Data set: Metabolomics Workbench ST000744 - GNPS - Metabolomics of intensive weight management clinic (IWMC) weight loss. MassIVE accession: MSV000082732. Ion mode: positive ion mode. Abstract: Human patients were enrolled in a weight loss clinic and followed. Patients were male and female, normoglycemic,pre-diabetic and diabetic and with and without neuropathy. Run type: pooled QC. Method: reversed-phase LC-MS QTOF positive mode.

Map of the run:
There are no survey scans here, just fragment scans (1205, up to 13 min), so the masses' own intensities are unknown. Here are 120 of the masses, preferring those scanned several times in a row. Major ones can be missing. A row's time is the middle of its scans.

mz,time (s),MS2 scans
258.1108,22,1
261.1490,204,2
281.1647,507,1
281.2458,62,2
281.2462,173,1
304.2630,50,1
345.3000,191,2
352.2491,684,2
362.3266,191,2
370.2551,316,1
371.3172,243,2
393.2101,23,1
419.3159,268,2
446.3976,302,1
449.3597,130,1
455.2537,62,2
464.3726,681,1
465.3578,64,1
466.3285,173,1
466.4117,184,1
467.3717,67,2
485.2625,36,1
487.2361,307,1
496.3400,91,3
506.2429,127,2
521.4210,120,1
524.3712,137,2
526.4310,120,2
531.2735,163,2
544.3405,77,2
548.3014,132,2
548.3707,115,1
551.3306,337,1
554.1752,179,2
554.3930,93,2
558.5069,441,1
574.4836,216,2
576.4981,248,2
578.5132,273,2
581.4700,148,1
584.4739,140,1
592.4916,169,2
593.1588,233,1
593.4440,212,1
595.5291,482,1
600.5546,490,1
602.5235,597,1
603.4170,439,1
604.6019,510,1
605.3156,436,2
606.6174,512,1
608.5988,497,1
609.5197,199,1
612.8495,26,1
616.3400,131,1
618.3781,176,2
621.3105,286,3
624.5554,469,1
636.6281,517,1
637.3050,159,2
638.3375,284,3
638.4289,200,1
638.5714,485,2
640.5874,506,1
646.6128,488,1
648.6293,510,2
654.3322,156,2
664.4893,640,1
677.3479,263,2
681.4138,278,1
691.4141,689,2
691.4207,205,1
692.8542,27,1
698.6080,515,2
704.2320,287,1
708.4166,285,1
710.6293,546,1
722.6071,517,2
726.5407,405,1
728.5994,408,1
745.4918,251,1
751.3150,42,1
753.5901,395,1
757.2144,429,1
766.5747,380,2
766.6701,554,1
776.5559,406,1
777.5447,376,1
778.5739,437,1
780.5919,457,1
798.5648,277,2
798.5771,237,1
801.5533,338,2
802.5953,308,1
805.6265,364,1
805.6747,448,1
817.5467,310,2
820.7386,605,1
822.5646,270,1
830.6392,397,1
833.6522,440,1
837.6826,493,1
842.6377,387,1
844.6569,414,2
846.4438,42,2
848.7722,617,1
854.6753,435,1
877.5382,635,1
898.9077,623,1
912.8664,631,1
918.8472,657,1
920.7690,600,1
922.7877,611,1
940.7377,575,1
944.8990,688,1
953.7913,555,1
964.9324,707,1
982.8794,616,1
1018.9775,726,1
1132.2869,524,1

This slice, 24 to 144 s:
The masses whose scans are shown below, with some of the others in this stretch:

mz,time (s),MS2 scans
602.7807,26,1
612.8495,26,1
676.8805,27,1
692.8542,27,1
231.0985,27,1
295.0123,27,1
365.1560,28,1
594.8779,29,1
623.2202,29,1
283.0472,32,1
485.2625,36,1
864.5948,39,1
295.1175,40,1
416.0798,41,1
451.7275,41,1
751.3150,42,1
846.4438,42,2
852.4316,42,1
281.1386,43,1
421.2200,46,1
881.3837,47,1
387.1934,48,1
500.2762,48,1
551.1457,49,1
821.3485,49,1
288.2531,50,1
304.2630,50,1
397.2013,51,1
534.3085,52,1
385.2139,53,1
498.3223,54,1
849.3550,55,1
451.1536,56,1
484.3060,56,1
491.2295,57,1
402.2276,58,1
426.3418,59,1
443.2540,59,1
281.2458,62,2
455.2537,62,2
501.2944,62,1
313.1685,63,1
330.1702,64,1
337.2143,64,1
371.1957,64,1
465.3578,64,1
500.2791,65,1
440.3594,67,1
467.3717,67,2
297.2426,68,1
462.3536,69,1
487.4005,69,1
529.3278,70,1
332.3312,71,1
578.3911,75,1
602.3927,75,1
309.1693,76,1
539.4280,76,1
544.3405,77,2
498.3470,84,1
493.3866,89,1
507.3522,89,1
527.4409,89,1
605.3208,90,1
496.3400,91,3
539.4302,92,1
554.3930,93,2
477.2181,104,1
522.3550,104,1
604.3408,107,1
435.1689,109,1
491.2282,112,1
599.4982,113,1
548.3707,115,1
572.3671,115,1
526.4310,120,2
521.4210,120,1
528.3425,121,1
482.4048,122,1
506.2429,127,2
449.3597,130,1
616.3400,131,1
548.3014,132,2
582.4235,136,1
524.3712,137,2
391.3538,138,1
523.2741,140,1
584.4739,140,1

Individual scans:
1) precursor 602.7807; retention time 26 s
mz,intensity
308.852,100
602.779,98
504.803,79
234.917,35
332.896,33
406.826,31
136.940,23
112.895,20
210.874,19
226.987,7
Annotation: Likely inorganic or metal-containing ion.

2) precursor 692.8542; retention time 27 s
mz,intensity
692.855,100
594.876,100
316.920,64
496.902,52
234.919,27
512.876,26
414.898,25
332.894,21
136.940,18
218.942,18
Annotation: Likely inorganic or metal-containing ion.

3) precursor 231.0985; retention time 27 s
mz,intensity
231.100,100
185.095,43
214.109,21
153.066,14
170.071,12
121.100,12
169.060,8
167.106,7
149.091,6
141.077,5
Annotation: No confident match or formula.

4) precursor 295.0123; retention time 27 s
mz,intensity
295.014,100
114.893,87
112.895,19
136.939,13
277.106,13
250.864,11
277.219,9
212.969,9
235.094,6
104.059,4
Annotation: Likely inorganic or metal-containing ion.

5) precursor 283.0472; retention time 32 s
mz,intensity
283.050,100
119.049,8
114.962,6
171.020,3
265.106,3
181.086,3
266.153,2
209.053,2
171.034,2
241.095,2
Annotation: Unknown.

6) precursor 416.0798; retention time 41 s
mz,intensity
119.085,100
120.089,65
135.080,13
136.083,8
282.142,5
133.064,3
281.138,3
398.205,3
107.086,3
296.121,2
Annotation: Low-mass fragments fit 119.085 C9H11+. Ranked ion formulas (unconfirmed): C12H22N3O9S2+ 0.09.

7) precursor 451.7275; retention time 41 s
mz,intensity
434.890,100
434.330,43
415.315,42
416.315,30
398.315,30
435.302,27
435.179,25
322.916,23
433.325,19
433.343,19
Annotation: No confident match or formula.

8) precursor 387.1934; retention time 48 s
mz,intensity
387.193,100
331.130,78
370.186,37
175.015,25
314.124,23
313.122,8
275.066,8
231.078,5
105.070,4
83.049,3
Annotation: Ion formula probably C21H27N2O5+. This scan alone may not settle the call.
Peak assignments: 105.070: C8H9+; 275.066: C13H11N2O5+; 314.124: C17H18N2O4+•; 331.130: C17H19N2O5+; 370.186: C21H26N2O4+•; 387.193: precursor

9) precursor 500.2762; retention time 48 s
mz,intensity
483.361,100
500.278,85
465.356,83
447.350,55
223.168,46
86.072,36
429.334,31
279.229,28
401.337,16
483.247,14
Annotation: Losses from the precursor: NH3 to 483.247.

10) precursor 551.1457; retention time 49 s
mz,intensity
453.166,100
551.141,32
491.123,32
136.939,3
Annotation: Losses from the precursor: C2H4O2 to 491.123, H3PO4 to 453.166.

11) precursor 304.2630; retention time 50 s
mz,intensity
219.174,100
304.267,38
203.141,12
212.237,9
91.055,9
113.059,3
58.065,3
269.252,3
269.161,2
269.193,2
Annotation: Ion formula probably C20H34NO+. The call may need more than this one scan.
Peak assignments: 212.237: C14H30N+; 219.174: C15H23O+; 304.267: precursor

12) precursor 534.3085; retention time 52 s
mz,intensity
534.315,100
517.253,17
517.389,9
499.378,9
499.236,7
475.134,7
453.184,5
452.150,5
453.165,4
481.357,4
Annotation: Unassigned.

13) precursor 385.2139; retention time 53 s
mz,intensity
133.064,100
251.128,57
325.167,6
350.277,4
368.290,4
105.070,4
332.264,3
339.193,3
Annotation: Ranked ion formulas (unconfirmed): C22H29N2O4+ 0.11.

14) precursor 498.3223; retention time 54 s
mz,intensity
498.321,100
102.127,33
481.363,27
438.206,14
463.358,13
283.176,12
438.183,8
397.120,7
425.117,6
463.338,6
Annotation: Low-mass fragments fit 102.127 C6H16N+.

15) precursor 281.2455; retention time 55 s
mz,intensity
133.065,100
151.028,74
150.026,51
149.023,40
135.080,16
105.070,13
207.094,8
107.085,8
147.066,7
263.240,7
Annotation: Low-mass fragments fit 107.085 C8H11+.

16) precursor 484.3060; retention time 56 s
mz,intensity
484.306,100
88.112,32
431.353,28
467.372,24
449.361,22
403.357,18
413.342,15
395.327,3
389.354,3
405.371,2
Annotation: Ion formula probably C22H47NO8P+. The call may need more than this one scan.

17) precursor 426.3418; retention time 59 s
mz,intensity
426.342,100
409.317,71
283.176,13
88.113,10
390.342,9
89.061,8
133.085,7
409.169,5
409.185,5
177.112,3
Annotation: Ion C21H48NO7+, likely [M+NH4]+ of C21H44O7; structure open.
Candidates for C21H44O7 [M+NH4]+, with the chance of each: CCCCCCCCCOCCOCCOCCOCCOCCOCCO, p=0.45; none of these, p=0.55
Peak assignments: 89.061: C4H9O2+; 133.085: C6H13O3+; 177.112: C8H17O4+; 283.176: C12H27O7+; 409.317: C21H45O7+; 426.342: precursor

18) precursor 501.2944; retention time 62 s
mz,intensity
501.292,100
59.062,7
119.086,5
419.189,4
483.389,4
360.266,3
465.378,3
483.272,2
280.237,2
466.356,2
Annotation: Low-mass fragments fit 119.086 C9H11+.

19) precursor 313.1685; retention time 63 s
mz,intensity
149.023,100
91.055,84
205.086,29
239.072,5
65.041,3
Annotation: Low-mass fragments fit 91.055 C7H7+. Ranked ion formulas (unconfirmed): C15H26N2O3P+ 0.23.

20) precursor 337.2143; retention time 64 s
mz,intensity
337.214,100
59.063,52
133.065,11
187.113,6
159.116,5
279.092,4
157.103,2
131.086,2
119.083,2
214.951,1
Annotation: Ion formula probably C18H34KO3+. Another ion of the same compound would help confirm this.

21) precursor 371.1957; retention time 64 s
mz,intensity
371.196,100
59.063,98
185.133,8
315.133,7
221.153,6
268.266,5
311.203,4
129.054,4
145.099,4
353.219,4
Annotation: The ion is C21H27N2O4+. Another ion of the same compound would help confirm this.

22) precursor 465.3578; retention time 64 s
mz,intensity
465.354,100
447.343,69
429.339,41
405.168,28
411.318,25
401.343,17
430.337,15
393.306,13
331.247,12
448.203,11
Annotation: Ion formula probably C28H49O5+.

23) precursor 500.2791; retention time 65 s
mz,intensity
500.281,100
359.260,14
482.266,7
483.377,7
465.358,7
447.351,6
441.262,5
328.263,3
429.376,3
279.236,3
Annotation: LPE 20:5, C25H42NO7P, [M+H]+; lysophosphatidylethanolamine by its class-specific fragments. The chain is known only by its carbons and double bonds.
Peak assignments: 328.263: C22H34NO+; 359.260: C23H35O3+; 441.262: C23H40NO5P+•; 482.266: C25H41NO6P+; 500.281: precursor

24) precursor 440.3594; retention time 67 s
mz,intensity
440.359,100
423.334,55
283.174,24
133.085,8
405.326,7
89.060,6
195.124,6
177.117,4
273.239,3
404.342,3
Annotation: Ion C22H50NO7+, likely [M+NH4]+ of C22H46O7; structure open. This scan alone may not settle the call.
Candidates for C22H46O7 [M+NH4]+, with the chance of each: CCCCCCCCCCOCCOCCOCCOCCOCCOCCO, p=0.45; CC(C)CCCCCCCOCCOCCOCCOCCOCCOCCO, p=0.03; CCCCCC(CCC)COCCOCCOCCOCCOCCOCCO, p=0.03; none of these, p=0.49
Peak assignments: 89.060: C4H9O2+; 133.085: C6H13O3+; 195.124: C8H19O5+; 283.174: C12H27O7+; 423.334: C22H47O7+; 440.359: precursor

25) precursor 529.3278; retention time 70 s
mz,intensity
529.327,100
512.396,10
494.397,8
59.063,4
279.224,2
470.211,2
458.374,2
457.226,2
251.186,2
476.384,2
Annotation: Ion formula probably C30H50KO5+. Another ion of the same compound would help confirm this.

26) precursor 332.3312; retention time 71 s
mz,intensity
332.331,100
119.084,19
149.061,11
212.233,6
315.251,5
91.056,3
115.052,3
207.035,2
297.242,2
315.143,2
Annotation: The ion is C23H42N+. This scan alone may not settle the call.

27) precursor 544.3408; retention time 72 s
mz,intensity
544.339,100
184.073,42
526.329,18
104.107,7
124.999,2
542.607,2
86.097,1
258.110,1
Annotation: Fragments are those of a lysophosphatidylcholine. Mass fits LPC 20:4, C28H50NO7P, as [M+H]+.
Peak assignments: 104.107: C5H14NO+; 124.999: C2H6O4P+; 184.073: C5H15NO4P+; 526.329: C28H49NO6P+; 544.339: precursor

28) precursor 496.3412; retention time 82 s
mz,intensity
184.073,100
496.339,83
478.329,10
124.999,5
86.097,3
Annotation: The ion is C24H51NO7P+.
Peak assignments: 124.999: C2H6O4P+; 184.073: C5H15NO4P+; 478.329: C24H49NO6P+; 496.339: precursor

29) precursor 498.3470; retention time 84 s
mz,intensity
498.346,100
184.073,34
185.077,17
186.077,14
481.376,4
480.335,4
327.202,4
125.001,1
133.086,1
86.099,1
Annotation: The ion is C24H51NO7P+. What was isolated is the M+2 isotope of that ion.

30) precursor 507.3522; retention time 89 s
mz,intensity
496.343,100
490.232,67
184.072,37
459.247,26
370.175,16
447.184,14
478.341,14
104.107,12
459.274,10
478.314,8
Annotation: Low-mass fragments fit 104.107 C5H14NO+.

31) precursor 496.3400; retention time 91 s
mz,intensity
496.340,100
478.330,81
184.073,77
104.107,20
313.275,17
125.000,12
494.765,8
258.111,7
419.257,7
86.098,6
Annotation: Fragments are those of a lysophosphatidylcholine. Mass fits LPC 16:0, C24H50NO7P, as [M+H]+.
Peak assignments: 104.107: C5H14NO+; 125.000: C2H6O4P+; 184.073: C5H15NO4P+; 313.275: C19H37O3+; 419.257: C21H40O6P+; 478.330: C24H49NO6P+; 496.340: precursor

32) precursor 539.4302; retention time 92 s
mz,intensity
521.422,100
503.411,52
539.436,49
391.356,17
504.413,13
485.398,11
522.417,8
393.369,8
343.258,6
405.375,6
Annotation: Ion formula probably C32H59O6+.
Peak assignments: 391.356: C26H47O2+; 393.369: C26H49O2+; 405.375: C27H49O2+; 485.398: C32H53O3+; 503.411: C32H55O4+; 521.422: C32H57O5+; 539.436: precursor

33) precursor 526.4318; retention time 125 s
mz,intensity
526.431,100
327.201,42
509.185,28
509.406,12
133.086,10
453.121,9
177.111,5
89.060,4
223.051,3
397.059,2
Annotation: Ion C27H60NO8+, likely [M+NH4]+ of C27H56O8; structure open.
Peak assignments: 327.201: C14H31O8+; 509.406: C27H57O8+; 526.431: precursor

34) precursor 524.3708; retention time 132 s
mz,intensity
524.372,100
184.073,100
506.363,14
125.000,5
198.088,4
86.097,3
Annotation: C26H54NO7P, seen as [M+H]+: LPC 18:0.
Peak assignments: 86.097: C5H12N+; 184.073: C5H15NO4P+; 506.363: C26H53NO6P+; 524.372: precursor

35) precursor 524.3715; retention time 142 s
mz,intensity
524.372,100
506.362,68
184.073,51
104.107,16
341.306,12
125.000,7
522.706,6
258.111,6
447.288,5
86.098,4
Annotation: Lipid: LPC 18:0 (C26H54NO7P, [M+H]+).
Peak assignments: 104.107: C5H14NO+; 125.000: C2H6O4P+; 184.073: C5H15NO4P+; 341.306: C21H41O3+; 447.288: C23H44O6P+; 506.362: C26H53NO6P+; 524.372: precursor

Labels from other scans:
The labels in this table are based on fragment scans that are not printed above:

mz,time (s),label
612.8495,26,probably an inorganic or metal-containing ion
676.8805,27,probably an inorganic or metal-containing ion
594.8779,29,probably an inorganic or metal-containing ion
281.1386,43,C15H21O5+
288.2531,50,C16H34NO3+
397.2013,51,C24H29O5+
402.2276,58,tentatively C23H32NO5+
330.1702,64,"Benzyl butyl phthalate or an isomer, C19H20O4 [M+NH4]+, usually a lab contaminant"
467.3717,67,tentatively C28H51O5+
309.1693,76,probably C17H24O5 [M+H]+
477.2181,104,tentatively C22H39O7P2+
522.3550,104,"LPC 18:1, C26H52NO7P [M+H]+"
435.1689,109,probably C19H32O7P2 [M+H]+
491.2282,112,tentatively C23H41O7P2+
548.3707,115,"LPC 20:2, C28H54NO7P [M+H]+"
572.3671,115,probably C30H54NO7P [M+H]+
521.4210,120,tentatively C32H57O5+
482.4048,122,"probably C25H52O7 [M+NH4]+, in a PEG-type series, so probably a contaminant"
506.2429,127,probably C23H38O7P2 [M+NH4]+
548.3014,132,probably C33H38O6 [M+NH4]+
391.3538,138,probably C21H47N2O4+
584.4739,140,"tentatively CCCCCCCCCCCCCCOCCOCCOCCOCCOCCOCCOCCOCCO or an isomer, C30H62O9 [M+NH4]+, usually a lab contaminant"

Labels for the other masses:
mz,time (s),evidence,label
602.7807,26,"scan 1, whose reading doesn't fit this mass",unlabelled
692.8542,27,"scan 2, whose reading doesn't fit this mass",unlabelled
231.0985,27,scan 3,unlabelled
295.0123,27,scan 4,probably an inorganic or metal-containing ion
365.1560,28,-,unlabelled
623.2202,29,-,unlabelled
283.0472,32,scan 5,unlabelled
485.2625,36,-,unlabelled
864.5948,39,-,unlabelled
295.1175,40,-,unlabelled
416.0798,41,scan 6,unlabelled
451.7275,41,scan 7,unlabelled
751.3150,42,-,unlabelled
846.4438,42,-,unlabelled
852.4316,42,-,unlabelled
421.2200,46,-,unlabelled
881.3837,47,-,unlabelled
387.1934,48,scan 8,tentatively C21H27N2O5+
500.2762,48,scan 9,unlabelled
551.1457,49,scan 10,unlabelled
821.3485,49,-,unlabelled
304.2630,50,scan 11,tentatively C20H34NO+
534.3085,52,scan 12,unlabelled
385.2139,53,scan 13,unlabelled
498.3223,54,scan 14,unlabelled
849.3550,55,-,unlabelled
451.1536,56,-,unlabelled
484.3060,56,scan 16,tentatively C22H47NO8P+
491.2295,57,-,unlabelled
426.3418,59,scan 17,probably C21H44O7 [M+NH4]+
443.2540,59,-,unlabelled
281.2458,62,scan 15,unlabelled
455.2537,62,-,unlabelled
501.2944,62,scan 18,unlabelled
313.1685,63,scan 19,unlabelled
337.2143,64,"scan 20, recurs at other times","tentatively C18H34KO3+ (perhaps background, or a peak's tail)"
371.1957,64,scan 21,probably C21H27N2O4+
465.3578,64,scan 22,tentatively C28H49O5+
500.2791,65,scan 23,"LPE 20:5, C25H42NO7P [M+H]+"
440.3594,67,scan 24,probably C22H46O7 [M+NH4]+
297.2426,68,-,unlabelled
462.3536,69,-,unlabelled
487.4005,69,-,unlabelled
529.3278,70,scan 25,tentatively C30H50KO5+
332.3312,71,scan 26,probably C23H42N+
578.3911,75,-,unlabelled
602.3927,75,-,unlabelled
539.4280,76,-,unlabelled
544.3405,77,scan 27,"LPC 20:4, C28H50NO7P [M+H]+"
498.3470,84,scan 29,perhaps an isotope peak of C24H51NO7P+
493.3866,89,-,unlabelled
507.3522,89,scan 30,unlabelled
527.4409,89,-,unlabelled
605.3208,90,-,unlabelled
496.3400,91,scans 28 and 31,"LPC 16:0, C24H50NO7P [M+H]+"
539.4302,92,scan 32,tentatively C32H59O6+
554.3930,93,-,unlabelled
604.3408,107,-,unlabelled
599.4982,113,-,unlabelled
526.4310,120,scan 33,"probably C27H56O8 [M+NH4]+, in a PEG-type series, so probably a contaminant"
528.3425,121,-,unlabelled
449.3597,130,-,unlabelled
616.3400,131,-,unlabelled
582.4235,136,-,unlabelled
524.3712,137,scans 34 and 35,"putatively LPC 18:0, C26H54NO7P [M+H]+"
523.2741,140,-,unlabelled